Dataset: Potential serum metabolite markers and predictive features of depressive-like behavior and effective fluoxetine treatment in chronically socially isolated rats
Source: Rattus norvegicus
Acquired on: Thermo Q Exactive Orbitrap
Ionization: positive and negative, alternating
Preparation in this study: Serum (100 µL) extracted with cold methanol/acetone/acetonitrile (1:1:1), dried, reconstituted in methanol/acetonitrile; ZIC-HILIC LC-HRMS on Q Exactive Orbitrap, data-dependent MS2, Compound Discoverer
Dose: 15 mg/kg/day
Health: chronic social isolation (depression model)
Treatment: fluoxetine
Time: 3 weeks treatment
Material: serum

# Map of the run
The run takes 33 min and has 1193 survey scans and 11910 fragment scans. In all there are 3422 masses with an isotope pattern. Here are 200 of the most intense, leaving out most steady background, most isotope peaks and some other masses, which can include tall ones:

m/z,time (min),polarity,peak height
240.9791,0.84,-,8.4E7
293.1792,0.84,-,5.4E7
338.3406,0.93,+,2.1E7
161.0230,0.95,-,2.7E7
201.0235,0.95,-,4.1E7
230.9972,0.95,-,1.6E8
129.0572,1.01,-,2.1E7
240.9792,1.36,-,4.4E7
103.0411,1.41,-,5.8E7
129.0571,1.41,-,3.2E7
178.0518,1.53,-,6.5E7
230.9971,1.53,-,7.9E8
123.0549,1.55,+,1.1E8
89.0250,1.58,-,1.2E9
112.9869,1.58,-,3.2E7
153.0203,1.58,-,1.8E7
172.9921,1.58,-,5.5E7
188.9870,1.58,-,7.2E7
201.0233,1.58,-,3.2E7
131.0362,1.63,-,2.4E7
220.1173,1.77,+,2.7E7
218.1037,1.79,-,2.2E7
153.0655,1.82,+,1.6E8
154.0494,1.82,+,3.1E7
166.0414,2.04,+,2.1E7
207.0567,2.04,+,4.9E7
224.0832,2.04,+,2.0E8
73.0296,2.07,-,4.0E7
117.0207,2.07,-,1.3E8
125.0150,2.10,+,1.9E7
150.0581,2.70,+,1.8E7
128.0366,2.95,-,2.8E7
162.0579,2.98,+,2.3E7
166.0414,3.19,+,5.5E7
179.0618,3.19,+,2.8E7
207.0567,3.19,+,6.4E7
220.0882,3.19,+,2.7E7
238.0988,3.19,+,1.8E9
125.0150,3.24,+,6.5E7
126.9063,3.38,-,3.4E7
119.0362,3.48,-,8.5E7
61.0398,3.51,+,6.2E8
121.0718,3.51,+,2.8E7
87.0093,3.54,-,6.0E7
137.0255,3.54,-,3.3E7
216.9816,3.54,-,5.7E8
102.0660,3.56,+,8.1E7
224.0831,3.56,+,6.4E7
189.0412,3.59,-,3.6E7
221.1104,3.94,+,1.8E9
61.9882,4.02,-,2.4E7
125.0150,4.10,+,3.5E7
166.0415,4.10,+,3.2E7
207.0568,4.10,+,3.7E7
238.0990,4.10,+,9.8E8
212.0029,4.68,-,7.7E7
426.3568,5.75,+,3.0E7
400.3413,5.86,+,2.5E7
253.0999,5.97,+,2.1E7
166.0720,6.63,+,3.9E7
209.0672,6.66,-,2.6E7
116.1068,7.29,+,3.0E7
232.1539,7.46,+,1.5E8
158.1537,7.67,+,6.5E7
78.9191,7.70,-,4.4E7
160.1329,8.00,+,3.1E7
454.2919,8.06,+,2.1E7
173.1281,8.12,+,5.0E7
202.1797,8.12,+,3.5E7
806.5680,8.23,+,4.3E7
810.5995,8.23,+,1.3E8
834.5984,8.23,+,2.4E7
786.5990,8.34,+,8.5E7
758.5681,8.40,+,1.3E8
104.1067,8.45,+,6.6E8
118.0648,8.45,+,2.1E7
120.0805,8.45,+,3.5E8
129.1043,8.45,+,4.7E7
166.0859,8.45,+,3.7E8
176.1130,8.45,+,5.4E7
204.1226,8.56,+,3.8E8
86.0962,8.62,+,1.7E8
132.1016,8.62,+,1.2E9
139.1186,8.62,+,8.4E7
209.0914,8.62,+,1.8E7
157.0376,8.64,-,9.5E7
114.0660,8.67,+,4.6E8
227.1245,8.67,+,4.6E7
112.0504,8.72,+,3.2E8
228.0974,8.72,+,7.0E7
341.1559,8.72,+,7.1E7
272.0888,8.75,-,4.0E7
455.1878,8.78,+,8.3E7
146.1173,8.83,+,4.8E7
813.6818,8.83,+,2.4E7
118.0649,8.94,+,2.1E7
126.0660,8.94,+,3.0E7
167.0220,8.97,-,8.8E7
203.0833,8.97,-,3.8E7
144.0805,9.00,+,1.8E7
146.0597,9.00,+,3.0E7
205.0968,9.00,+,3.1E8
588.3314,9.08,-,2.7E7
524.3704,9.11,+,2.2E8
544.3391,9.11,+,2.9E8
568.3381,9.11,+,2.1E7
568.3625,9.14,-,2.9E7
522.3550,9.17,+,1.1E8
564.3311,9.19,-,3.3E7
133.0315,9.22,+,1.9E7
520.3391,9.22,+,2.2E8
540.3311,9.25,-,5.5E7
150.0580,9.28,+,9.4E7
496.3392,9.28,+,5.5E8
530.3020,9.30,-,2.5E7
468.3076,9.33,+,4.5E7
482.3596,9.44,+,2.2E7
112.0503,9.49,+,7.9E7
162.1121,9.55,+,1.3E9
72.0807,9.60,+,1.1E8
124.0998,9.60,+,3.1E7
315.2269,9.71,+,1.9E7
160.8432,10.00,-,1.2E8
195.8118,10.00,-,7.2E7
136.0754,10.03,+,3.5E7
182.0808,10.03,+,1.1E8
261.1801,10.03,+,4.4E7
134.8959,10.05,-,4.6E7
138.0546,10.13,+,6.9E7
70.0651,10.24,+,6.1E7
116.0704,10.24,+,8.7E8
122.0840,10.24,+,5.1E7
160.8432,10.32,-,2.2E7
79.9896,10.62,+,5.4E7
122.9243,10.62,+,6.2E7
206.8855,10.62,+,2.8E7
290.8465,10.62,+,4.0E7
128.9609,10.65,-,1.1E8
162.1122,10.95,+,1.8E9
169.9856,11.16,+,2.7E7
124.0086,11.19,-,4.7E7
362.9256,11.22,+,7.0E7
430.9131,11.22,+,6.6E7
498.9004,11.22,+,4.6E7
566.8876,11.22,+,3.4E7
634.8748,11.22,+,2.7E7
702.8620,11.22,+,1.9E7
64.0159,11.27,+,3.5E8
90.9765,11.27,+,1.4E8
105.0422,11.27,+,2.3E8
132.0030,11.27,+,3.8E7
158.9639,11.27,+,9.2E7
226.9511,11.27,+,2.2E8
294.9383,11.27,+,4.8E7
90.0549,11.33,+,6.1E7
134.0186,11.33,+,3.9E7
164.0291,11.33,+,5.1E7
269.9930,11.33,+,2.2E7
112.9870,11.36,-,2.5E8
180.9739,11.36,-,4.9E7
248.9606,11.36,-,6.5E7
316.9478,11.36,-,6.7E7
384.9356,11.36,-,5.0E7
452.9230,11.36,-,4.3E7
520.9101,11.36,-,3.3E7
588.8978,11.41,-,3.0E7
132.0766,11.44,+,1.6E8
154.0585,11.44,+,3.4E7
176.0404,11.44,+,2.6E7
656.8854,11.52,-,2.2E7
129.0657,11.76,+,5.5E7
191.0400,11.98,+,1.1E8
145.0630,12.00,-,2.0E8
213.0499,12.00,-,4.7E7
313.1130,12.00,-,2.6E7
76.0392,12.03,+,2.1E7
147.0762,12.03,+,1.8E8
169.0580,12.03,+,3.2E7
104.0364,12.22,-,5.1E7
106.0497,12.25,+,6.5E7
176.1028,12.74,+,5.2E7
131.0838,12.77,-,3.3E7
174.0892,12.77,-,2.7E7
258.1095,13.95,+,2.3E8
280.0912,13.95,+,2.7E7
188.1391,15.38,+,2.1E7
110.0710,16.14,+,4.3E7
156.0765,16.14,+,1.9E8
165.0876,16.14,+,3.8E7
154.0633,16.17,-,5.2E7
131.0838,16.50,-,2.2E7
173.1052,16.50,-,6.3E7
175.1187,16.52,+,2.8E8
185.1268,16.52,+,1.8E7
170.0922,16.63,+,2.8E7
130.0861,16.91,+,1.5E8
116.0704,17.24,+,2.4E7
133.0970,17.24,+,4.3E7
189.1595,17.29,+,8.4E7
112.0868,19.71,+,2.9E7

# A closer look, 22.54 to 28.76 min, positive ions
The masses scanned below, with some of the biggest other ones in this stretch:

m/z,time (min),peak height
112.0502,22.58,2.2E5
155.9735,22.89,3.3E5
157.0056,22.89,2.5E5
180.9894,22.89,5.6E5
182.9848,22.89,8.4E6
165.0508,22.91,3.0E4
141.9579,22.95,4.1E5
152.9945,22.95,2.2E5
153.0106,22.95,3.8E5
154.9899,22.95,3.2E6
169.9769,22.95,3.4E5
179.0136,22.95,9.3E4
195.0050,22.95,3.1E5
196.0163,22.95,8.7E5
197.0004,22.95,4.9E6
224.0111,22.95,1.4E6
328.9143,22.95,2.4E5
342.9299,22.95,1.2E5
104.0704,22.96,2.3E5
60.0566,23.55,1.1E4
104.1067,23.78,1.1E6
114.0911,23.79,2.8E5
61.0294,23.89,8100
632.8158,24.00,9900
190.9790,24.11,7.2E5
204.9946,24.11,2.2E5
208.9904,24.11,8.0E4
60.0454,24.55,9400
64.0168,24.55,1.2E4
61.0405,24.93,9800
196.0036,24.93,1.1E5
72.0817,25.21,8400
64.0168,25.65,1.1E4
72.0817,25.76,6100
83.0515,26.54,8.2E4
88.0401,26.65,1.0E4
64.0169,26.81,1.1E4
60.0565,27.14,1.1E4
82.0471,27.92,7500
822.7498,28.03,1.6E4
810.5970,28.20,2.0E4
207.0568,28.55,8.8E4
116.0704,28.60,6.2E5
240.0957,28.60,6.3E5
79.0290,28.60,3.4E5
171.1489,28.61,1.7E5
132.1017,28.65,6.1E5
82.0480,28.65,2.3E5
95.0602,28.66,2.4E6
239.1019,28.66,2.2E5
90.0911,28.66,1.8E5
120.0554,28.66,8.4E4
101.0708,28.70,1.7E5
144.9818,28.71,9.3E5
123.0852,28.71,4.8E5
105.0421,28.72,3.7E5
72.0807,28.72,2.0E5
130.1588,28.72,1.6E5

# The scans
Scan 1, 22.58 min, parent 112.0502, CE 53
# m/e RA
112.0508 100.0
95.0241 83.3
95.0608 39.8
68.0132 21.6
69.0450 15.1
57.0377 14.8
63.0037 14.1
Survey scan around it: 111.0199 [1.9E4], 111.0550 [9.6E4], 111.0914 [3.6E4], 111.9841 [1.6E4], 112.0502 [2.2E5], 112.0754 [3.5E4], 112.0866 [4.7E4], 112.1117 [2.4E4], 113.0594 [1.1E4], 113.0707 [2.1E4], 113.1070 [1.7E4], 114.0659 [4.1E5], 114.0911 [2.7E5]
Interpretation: Likely Cytosine, N=c1ccnc(O)[nH]1 (C4H5N3O, [M+H]+). Estimated probability 0.74.
Possible structures for C4H5N3O [M+H]+ (probability):
  74% Cytosine, N=c1ccnc(O)[nH]1
  26% not listed
Annotated peaks:
  68.0132 C3H2NO+ (CH4N2 lost)
  69.0450 C3H5N2+ (HNCO lost)
  95.0241 C4H3N2O+ (NH3 lost)
  112.0508 C4H6N3O+ (precursor)

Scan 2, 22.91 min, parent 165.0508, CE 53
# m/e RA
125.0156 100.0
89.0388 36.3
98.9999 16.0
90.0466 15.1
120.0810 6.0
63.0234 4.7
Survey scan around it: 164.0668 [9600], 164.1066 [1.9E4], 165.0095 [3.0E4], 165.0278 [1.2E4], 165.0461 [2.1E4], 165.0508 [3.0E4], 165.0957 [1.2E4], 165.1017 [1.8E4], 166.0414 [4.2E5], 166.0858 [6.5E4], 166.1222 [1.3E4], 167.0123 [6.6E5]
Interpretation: Formula: undetermined. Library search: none. The spectrum may be mixed.

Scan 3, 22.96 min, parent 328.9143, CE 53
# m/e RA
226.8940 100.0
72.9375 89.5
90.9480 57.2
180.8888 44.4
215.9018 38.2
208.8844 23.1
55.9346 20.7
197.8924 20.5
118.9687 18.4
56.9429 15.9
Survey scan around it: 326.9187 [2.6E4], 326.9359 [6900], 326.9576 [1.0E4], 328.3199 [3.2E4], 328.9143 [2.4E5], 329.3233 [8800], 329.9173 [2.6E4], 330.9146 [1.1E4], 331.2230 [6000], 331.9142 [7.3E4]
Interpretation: Reads as inorganic or metal-containing ion. Estimated probability 0.80.

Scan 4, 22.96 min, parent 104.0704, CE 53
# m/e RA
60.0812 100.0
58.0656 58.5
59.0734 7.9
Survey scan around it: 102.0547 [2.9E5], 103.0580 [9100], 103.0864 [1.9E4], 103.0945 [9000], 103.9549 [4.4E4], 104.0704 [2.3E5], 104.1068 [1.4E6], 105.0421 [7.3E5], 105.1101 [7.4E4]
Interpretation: C4H10NO2+; most likely C4H9NO2 as [M+H]+. No structure assigned. Estimated probability 0.74. The spectrum may be mixed.
Annotated peaks:
  58.0656 C3H8N+ (CH2O2 lost)
  60.0812 C3H10N+ (CO2 lost)

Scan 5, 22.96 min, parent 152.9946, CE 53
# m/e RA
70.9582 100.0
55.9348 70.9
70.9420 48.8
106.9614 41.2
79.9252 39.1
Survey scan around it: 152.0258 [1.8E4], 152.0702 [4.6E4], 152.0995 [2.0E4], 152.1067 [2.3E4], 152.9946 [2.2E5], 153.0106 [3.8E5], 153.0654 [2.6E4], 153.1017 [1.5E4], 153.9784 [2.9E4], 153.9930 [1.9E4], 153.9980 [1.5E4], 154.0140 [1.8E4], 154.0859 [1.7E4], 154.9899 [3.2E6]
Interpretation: Reads as inorganic or metal-containing ion. Estimated probability 0.65. The spectrum may be mixed.

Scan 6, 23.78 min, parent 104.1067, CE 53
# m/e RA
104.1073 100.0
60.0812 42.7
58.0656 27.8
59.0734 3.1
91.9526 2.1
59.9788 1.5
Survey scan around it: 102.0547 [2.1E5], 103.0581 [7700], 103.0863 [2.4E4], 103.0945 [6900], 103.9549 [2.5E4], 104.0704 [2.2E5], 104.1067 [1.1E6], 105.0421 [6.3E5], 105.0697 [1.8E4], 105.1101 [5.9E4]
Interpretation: Tentatively Choline, C[N+](C)(C)CCO (C5H14NO, [M]+). Estimated probability 0.58.
Possible structures for C5H14NO [M]+ (probability):
  58% Choline, C[N+](C)(C)CCO
  42% not listed
Annotated peaks:
  58.0656 C3H8N+ (C2H6O lost)
  60.0812 C3H10N+ (C2H4O lost)
  104.1073 C5H14NO+ (precursor)

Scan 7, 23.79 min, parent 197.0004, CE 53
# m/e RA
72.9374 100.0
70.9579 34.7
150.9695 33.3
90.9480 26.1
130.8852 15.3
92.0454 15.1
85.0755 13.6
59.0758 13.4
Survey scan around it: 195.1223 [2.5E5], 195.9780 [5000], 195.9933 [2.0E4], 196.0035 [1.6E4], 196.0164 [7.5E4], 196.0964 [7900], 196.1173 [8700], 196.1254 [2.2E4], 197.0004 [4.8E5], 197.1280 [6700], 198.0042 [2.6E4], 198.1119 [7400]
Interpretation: Reads as inorganic or metal-containing ion. Estimated probability 0.80.

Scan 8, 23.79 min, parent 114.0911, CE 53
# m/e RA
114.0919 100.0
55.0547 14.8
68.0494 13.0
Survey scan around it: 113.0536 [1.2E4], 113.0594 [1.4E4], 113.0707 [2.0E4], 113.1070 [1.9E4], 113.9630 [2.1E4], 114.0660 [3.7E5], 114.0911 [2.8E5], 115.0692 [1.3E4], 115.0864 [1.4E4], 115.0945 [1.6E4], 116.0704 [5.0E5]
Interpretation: C6H12NO+; most likely C6H11NO as [M+H]+. No structure assigned. This scan alone may not settle the call. Estimated probability 0.71. The spectrum may be mixed.
Possible structures for C6H11NO [M+H]+ (probability):
  37% Cyclohexanone oxime, ON=C1CCCCC1
  3% 4-methylpent-2-enamide, CC(C)C=CC(N)=O
  60% not listed
Annotated peaks:
  55.0547 C4H7+ (C2H5NO lost)
  68.0494 C4H6N+ (C2H6O lost)
  114.0919 C6H12NO+ (precursor)

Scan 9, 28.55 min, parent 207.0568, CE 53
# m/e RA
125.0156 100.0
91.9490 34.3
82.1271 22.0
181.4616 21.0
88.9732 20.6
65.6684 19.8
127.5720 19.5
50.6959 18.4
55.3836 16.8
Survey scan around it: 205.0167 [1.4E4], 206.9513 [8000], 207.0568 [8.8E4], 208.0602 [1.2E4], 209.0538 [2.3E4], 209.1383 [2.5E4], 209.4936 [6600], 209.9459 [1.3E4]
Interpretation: Ion formula C12H12ClO+; adduct and structure open. This scan alone may not settle the call. Some main peaks are unassigned, so the spectrum may be mixed.

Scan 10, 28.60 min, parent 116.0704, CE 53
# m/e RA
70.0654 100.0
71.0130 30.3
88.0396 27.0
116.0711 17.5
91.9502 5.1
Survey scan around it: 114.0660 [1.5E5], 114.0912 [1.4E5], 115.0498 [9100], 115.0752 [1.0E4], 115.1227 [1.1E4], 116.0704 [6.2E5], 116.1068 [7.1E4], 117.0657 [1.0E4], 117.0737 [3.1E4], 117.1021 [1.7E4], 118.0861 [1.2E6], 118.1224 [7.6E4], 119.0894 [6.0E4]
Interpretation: Tentatively Proline, O=C(O)C1CCCN1 (C5H9NO2, [M+H]+). Estimated probability 0.59.
Possible structures for C5H9NO2 [M+H]+ (probability):
  59% Proline, O=C(O)C1CCCN1
  41% not listed
Annotated peaks:
  70.0654 C4H8N+ (CH2O2 lost)
  71.0130 C3H3O2+ (C2H7N lost)
  88.0396 C3H6NO2+ (C2H4 lost)
  116.0711 C5H10NO2+ (precursor)

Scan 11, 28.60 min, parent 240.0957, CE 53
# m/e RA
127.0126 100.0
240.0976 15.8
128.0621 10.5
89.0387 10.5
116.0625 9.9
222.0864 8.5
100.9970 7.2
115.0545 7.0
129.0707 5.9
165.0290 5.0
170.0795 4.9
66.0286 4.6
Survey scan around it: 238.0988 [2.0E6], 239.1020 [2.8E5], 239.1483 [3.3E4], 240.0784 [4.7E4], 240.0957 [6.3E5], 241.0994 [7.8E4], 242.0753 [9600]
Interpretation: Ion formula C13H17ClNO+; adduct and structure open. What was isolated is the M+2 isotope of that ion.

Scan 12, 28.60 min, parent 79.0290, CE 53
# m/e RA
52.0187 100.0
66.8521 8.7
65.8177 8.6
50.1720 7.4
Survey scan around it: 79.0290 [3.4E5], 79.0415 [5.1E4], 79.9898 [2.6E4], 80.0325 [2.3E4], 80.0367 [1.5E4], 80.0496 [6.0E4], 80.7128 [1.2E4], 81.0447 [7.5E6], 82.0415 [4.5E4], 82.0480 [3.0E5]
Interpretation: C4H3N2+; most likely C4H2N2 as [M+H]+. No structure assigned. This scan alone may not settle the call. Estimated probability 0.82.
Possible structures for C4H2N2 [M+H]+ (probability):
  10% fumaronitrile, N#CC=CC#N
  90% not listed
Annotated peaks:
  52.0187 C3H2N+ (HCN lost)

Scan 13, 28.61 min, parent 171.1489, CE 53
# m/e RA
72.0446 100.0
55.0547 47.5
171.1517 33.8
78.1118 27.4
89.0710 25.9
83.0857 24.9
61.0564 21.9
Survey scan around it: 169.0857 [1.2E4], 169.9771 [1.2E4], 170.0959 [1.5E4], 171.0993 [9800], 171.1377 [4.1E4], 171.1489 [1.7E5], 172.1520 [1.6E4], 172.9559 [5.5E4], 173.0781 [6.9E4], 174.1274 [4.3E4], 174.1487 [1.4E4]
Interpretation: Tentatively 3-Cyclohexyl-1,1-dimethylurea, CN(C)C(=O)NC1CCCCC1 (C9H18N2O, [M+H]+). Estimated probability 0.51.
Possible structures for C9H18N2O [M+H]+ (probability):
  51% 3-Cyclohexyl-1,1-dimethylurea, CN(C)C(=O)NC1CCCCC1
  49% not listed
Annotated peaks:
  55.0547 C4H7+ (C5H12N2O lost)
  72.0446 C3H6NO+ (C6H13N lost)
  83.0857 C6H11+ (C3H8N2O lost)
  89.0710 C3H9N2O+ (C6H10 lost)
  171.1517 C9H19N2O+ (precursor)

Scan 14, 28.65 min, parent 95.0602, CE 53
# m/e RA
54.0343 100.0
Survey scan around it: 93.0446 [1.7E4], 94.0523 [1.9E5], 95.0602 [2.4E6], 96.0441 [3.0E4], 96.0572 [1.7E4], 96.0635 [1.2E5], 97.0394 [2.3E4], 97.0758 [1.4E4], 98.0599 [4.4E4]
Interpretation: Ion formula C5H7N2+; adduct and structure open. Estimated probability 1.00.
Annotated peaks:
  54.0343 C3H4N+ (C2H3N lost)

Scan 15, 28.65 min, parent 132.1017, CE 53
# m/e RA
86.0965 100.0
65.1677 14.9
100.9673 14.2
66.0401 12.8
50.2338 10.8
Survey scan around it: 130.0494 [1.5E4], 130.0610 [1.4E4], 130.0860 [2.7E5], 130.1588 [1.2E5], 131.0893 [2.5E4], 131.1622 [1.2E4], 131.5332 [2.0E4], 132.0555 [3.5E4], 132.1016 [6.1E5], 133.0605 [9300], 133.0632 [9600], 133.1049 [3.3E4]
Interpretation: C6H14NO2+; most likely C6H13NO2 as [M+H]+. No structure assigned. Estimated probability 0.83.
Possible structures for C6H13NO2 [M+H]+ (probability):
  27% Isoleucine, CCC(C)C(N)C(=O)O
  5% Leucine, CC(C)CC(N)C(=O)O
  68% not listed
Annotated peaks:
  86.0965 C5H12N+ (CH2O2 lost)

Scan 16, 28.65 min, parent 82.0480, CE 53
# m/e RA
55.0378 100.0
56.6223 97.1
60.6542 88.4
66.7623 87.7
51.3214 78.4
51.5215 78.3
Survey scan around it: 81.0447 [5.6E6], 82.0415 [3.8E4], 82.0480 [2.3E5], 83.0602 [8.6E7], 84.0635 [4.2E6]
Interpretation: Ion formula C4H5N2+; adduct and structure open. What was isolated is the M+1 isotope of that ion.

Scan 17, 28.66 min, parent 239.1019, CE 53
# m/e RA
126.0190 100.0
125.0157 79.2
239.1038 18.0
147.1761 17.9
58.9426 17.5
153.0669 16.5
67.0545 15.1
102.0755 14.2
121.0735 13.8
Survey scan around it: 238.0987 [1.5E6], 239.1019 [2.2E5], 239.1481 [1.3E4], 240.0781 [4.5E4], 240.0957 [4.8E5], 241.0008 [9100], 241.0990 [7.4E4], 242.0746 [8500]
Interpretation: Ion formula C13H17ClNO+; adduct and structure open. What was isolated is the M+1 isotope of that ion.

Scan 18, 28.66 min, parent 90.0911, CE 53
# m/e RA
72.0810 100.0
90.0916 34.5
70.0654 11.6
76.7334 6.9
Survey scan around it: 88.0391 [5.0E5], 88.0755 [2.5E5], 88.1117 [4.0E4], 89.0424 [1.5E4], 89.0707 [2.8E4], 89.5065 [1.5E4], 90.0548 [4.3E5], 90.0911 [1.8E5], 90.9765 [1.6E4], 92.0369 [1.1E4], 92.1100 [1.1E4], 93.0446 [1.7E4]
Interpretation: [M+H]+ of C4H11NO; a weak lead is Dimethylethanolamine, CN(C)CCO or something close to it. Estimated probability 0.52. Likely class: Organonitrogen compounds. The spectrum may be mixed.
Possible structures for C4H11NO [M+H]+ (probability):
  45% Dimethylethanolamine, CN(C)CCO
  55% not listed
Annotated peaks:
  72.0810 C4H10N+ (H2O lost)
  90.0916 C4H12NO+ (precursor)

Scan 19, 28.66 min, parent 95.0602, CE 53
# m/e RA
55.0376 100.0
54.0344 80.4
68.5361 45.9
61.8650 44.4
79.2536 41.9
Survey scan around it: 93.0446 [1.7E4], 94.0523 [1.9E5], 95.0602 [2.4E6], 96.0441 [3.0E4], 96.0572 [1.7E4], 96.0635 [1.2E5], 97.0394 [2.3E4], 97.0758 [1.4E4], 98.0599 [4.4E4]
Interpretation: Ion formula C5H7N2+; adduct and structure open. Some main peaks are unassigned, so the spectrum may be mixed.

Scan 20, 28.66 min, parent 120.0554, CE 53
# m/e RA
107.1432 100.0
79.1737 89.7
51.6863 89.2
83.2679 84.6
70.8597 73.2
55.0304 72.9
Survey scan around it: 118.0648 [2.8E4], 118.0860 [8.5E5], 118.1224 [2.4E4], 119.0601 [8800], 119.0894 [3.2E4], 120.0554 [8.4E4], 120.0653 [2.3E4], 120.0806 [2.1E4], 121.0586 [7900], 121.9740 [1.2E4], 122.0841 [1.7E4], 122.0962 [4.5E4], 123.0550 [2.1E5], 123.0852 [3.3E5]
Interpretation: Best ion formula, uncertain: C6H6N3+. This scan alone may not settle the call. Some main peaks are unassigned, so the spectrum may be mixed.

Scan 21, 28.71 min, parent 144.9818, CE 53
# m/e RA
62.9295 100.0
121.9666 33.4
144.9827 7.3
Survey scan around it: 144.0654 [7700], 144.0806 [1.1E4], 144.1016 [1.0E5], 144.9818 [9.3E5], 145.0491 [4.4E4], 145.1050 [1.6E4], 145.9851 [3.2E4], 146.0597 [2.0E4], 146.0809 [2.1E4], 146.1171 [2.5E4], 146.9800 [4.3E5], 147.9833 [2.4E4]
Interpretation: Reads as inorganic or metal-containing ion. Estimated probability 0.80.

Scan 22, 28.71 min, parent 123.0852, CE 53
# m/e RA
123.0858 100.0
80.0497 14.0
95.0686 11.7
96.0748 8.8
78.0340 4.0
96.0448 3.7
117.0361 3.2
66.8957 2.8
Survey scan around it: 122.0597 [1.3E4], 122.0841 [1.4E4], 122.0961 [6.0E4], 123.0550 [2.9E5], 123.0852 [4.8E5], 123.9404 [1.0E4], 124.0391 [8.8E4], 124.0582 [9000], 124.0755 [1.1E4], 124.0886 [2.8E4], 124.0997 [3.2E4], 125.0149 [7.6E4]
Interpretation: Mass differences fit HCN to 96.0748. Formula: undetermined. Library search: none.

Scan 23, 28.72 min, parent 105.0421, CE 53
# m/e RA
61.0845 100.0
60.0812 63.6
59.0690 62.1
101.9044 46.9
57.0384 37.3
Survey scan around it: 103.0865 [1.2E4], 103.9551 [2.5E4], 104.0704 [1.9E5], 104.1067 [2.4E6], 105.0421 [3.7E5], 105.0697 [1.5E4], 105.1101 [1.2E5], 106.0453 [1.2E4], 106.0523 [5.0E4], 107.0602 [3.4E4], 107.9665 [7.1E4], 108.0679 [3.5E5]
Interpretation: Ion formula C4H6N2Na+; adduct and structure open. This ion alone may not settle the call. Some main peaks are unassigned, so the spectrum may be mixed.

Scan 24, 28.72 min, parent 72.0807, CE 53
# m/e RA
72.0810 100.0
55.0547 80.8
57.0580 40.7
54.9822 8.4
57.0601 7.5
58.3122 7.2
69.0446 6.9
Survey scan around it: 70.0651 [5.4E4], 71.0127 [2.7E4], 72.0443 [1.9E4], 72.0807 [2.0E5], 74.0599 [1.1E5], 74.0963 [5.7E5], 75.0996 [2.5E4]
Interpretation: C4H10N+; most likely C4H9N as [M+H]+. No structure assigned. Estimated probability 0.82.
Annotated peaks:
  55.0547 C4H7+ (NH3 lost)
  72.0810 C4H10N+ (precursor)

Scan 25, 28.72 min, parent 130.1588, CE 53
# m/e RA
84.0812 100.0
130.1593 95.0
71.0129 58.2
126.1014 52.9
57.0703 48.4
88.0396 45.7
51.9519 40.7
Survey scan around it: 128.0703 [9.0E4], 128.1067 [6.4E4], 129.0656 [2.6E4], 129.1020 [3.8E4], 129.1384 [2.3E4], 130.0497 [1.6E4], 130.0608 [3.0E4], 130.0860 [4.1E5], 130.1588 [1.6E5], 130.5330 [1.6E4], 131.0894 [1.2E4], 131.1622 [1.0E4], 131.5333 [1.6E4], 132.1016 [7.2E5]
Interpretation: Best ion formula, uncertain: C8H20N+. Some main peaks are unassigned, so the spectrum may be mixed. The spectrum may be mixed.

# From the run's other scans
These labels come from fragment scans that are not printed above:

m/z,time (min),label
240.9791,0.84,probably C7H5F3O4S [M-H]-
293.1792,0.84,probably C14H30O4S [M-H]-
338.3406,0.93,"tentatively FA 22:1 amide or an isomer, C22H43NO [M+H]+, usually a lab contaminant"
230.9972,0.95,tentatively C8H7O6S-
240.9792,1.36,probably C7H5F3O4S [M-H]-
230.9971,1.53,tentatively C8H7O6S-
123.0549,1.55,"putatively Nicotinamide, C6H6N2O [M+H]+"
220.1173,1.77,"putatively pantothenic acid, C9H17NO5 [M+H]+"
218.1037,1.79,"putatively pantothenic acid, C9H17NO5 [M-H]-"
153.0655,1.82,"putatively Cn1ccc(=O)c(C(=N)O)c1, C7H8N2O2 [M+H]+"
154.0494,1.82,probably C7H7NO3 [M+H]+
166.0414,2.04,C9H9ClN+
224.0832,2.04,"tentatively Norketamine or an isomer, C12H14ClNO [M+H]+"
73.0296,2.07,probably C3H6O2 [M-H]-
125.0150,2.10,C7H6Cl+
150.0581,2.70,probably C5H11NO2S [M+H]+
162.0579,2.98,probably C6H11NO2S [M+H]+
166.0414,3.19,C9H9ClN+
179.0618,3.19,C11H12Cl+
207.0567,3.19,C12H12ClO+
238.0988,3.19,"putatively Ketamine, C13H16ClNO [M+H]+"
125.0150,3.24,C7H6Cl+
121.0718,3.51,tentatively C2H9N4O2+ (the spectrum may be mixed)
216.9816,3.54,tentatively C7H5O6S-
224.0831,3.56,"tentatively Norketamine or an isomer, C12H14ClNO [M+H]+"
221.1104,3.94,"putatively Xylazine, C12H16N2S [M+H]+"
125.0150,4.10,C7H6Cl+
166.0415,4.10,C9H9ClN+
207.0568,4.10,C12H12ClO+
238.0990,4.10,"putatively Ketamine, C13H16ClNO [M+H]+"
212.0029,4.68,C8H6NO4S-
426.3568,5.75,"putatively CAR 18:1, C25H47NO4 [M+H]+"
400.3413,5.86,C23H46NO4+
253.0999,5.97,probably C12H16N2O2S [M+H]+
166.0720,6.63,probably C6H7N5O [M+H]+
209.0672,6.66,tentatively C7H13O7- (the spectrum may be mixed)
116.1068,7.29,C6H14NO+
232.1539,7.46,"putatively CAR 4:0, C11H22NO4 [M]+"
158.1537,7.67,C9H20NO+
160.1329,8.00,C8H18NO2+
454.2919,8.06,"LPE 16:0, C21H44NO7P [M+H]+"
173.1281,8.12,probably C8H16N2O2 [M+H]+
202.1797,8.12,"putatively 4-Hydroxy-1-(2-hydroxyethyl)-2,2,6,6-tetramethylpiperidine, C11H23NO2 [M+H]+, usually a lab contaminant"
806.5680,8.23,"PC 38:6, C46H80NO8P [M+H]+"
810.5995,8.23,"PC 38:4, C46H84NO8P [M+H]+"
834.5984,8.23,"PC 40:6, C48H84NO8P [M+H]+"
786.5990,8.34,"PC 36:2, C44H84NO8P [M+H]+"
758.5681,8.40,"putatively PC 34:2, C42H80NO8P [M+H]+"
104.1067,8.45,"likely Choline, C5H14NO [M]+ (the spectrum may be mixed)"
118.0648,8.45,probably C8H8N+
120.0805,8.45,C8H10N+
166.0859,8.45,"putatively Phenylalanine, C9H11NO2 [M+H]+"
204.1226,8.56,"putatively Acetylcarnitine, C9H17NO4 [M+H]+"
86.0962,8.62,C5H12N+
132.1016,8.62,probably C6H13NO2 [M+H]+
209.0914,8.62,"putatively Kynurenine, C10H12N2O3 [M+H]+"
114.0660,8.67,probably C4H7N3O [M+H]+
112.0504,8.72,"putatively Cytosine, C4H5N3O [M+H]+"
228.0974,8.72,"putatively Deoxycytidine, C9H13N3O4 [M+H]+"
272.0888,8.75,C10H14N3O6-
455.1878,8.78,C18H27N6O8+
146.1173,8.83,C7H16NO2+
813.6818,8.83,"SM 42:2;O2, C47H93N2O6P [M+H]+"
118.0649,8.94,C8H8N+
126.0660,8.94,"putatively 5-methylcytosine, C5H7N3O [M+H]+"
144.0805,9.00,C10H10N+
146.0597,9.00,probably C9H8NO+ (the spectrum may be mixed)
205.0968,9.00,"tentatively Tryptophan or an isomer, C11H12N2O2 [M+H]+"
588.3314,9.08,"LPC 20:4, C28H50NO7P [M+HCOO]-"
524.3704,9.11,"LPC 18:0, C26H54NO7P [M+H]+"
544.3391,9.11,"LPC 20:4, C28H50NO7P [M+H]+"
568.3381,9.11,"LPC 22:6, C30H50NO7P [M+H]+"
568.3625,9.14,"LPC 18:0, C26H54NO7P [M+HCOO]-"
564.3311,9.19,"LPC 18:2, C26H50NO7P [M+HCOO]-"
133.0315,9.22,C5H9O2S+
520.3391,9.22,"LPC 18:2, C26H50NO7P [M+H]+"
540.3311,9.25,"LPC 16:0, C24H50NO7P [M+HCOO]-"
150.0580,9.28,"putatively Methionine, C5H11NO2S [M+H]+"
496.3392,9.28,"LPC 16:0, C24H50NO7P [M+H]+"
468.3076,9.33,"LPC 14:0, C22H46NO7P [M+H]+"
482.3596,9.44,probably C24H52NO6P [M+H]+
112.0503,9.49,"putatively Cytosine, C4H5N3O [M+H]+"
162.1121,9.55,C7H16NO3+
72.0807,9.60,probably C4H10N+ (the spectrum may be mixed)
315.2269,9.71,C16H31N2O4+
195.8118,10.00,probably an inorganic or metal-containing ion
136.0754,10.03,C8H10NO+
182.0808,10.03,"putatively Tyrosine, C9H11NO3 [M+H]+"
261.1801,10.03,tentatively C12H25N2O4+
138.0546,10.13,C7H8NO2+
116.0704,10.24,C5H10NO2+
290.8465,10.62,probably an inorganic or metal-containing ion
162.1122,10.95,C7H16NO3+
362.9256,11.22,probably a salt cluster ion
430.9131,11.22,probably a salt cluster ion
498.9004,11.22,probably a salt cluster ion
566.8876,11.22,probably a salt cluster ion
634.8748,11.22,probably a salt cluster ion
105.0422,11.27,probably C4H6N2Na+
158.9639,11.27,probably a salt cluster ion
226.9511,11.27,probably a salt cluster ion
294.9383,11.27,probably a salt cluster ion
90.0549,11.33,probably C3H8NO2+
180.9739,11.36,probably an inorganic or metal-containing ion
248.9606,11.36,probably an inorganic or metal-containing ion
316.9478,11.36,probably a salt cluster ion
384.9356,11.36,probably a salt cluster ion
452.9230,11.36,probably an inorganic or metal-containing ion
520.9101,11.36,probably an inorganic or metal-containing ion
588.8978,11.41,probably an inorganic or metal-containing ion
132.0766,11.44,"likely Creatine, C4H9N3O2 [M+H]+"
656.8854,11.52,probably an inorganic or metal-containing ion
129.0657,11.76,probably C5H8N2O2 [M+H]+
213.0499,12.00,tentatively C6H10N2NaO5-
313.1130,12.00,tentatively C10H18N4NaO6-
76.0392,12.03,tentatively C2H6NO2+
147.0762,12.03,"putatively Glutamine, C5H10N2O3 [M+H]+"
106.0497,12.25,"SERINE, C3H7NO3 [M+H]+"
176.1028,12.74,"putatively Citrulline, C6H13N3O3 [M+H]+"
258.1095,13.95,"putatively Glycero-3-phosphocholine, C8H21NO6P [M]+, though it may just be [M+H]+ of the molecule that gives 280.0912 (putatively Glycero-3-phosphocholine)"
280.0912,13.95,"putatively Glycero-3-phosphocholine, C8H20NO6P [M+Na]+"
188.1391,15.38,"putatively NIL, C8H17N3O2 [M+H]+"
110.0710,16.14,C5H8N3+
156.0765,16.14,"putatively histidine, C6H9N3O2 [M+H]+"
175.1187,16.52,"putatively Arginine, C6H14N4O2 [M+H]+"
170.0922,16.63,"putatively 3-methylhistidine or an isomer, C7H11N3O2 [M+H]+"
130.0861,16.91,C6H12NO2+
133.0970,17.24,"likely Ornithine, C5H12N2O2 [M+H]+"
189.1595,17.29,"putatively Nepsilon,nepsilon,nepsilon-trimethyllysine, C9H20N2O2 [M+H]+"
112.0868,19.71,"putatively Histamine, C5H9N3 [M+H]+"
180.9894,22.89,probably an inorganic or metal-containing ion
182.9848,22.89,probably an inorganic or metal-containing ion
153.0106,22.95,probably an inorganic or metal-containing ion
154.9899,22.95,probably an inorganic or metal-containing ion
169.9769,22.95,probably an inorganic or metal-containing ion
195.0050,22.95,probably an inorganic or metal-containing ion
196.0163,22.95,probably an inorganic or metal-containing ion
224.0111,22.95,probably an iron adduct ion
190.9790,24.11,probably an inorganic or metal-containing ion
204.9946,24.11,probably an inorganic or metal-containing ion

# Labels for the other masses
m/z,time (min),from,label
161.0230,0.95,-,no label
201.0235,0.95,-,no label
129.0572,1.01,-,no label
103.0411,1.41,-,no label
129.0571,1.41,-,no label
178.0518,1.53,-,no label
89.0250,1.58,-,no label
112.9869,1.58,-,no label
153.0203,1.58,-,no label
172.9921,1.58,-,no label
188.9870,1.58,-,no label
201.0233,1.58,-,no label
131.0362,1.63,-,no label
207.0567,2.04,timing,probably [M+H-NH3]+ of the molecule that gives 224.0832 (tentatively Norketamine or an isomer)
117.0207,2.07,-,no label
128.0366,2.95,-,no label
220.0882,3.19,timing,probably [M+H-H2O]+ of the molecule that gives 238.0988 (putatively Ketamine)
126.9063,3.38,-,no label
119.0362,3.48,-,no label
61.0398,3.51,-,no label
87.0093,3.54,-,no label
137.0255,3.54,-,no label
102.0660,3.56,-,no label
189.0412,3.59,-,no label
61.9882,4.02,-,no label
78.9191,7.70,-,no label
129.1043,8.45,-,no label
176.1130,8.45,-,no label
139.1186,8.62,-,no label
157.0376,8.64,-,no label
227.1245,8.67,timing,probably [2M+H]+ of the molecule that gives 114.0660 (C4H7N3O)
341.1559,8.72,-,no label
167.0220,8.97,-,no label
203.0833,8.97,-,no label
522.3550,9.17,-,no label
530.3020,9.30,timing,probably [M+Cl]- of the molecule that gives 540.3311 (LPC 16:0)
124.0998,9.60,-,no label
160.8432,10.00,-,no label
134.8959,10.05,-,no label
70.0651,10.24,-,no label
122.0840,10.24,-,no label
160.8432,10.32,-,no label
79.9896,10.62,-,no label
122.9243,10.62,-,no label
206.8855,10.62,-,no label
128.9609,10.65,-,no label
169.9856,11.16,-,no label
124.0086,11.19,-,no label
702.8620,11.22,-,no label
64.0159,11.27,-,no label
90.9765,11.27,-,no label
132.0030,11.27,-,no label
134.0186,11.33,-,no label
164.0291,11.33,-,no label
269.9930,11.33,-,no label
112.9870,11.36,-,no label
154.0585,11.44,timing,probably [M+Na]+ of the molecule that gives 132.0766 (likely Creatine)
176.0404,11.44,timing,probably [M+2Na-H]+ of the molecule that gives 132.0766 (likely Creatine)
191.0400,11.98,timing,probably [M+2Na-H]+ of the molecule that gives 147.0762 (putatively Glutamine)
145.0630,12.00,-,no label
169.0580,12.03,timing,probably [M+Na]+ of the molecule that gives 147.0762 (putatively Glutamine)
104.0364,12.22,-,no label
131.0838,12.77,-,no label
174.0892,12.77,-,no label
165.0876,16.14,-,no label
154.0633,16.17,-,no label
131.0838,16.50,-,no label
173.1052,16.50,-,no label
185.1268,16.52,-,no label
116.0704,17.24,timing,probably [M+H-NH3]+ of the molecule that gives 133.0970 (likely Ornithine)
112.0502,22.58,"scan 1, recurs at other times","likely Cytosine, C4H5N3O [M+H]+ (perhaps background, or a peak's tail)"
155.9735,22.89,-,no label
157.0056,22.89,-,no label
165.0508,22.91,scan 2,no label
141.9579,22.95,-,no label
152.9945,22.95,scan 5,probably an inorganic or metal-containing ion
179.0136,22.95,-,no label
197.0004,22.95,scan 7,probably an inorganic or metal-containing ion
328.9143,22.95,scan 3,probably an inorganic or metal-containing ion
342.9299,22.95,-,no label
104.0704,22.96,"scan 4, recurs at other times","probably C4H9NO2 [M+H]+ (the spectrum may be mixed) (perhaps background, or a peak's tail)"
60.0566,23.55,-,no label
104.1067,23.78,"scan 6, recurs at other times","tentatively Choline, C5H14NO [M]+ (perhaps background, or a peak's tail)"
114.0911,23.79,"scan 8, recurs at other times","probably C6H11NO [M+H]+ (the spectrum may be mixed) (perhaps background, or a peak's tail)"
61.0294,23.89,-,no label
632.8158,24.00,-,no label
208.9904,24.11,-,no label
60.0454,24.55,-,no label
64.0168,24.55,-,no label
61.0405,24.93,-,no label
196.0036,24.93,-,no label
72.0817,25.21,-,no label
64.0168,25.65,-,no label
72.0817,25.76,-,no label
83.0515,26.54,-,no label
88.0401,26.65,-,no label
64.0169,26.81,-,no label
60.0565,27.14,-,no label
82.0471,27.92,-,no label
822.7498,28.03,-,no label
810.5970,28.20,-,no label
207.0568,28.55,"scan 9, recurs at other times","probably C12H12ClO+ (the spectrum may be mixed) (perhaps background, or a peak's tail)"
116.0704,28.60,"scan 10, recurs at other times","tentatively Proline, C5H9NO2 [M+H]+ (perhaps background, or a peak's tail)"
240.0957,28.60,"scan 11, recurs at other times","perhaps an isotope peak of C13H17ClNO+ (perhaps background, or a peak's tail)"
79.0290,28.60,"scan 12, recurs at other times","probably C4H2N2 [M+H]+ (perhaps background, or a peak's tail)"
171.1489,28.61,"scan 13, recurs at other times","tentatively 3-Cyclohexyl-1,1-dimethylurea, C9H18N2O [M+H]+ (perhaps background, or a peak's tail)"
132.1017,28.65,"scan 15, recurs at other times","probably C6H13NO2 [M+H]+ (perhaps background, or a peak's tail)"
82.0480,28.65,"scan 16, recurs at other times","perhaps an isotope peak of C4H5N2+ (perhaps background, or a peak's tail)"
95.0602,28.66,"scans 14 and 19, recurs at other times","C5H7N2+ (perhaps background, or a peak's tail)"
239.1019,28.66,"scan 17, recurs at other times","perhaps an isotope peak of C13H17ClNO+ (perhaps background, or a peak's tail)"
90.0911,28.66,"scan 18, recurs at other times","tentatively Dimethylethanolamine or an isomer, C4H11NO [M+H]+ (the spectrum may be mixed) (perhaps background, or a peak's tail)"
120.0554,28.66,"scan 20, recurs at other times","tentatively C6H6N3+ (the spectrum may be mixed) (perhaps background, or a peak's tail)"
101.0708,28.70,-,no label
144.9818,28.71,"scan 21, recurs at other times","probably an inorganic or metal-containing ion (perhaps background, or a peak's tail)"
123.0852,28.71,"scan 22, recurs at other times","no label (perhaps background, or a peak's tail)"
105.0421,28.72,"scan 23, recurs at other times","probably C4H6N2Na+ (the spectrum may be mixed) (perhaps background, or a peak's tail)"
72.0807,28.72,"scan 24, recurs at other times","probably C4H9N [M+H]+ (perhaps background, or a peak's tail)"
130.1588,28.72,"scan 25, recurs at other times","tentatively C8H20N+ (the spectrum may be mixed) (perhaps background, or a peak's tail)"

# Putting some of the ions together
- At 2.04 min, 2 masses probably come from one molecule, tentatively Norketamine or an isomer (C12H14ClNO): 224.0832 [M+H]+ and 207.0567 [M+H-NH3]+.
- At 3.19 min, 2 masses probably come from one molecule, putatively Ketamine (C13H16ClNO): 238.0988 [M+H]+ and 220.0882 [M+H-H2O]+.
- At 8.67 min, 2 masses probably come from one molecule, C4H7N3O: 114.0660 [M+H]+ and 227.1245 [2M+H]+.
- At 9.25 min, 2 masses probably come from one molecule, LPC 16:0 (C24H50NO7P): 540.3311 [M+HCOO]- and 530.3020 [M+Cl]-.
- At 11.44 min, 3 masses probably come from one molecule, likely Creatine (C4H9N3O2): 132.0766 [M+H]+, 154.0585 [M+Na]+ and 176.0404 [M+2Na-H]+.
- At 12.03 min, 3 masses probably come from one molecule, putatively Glutamine (C5H10N2O3): 147.0762 [M+H]+, 169.0580 [M+Na]+ and 191.0400 [M+2Na-H]+.
- At 17.24 min, 2 masses probably come from one molecule, likely Ornithine (C5H12N2O2): 133.0970 [M+H]+ and 116.0704 [M+H-NH3]+.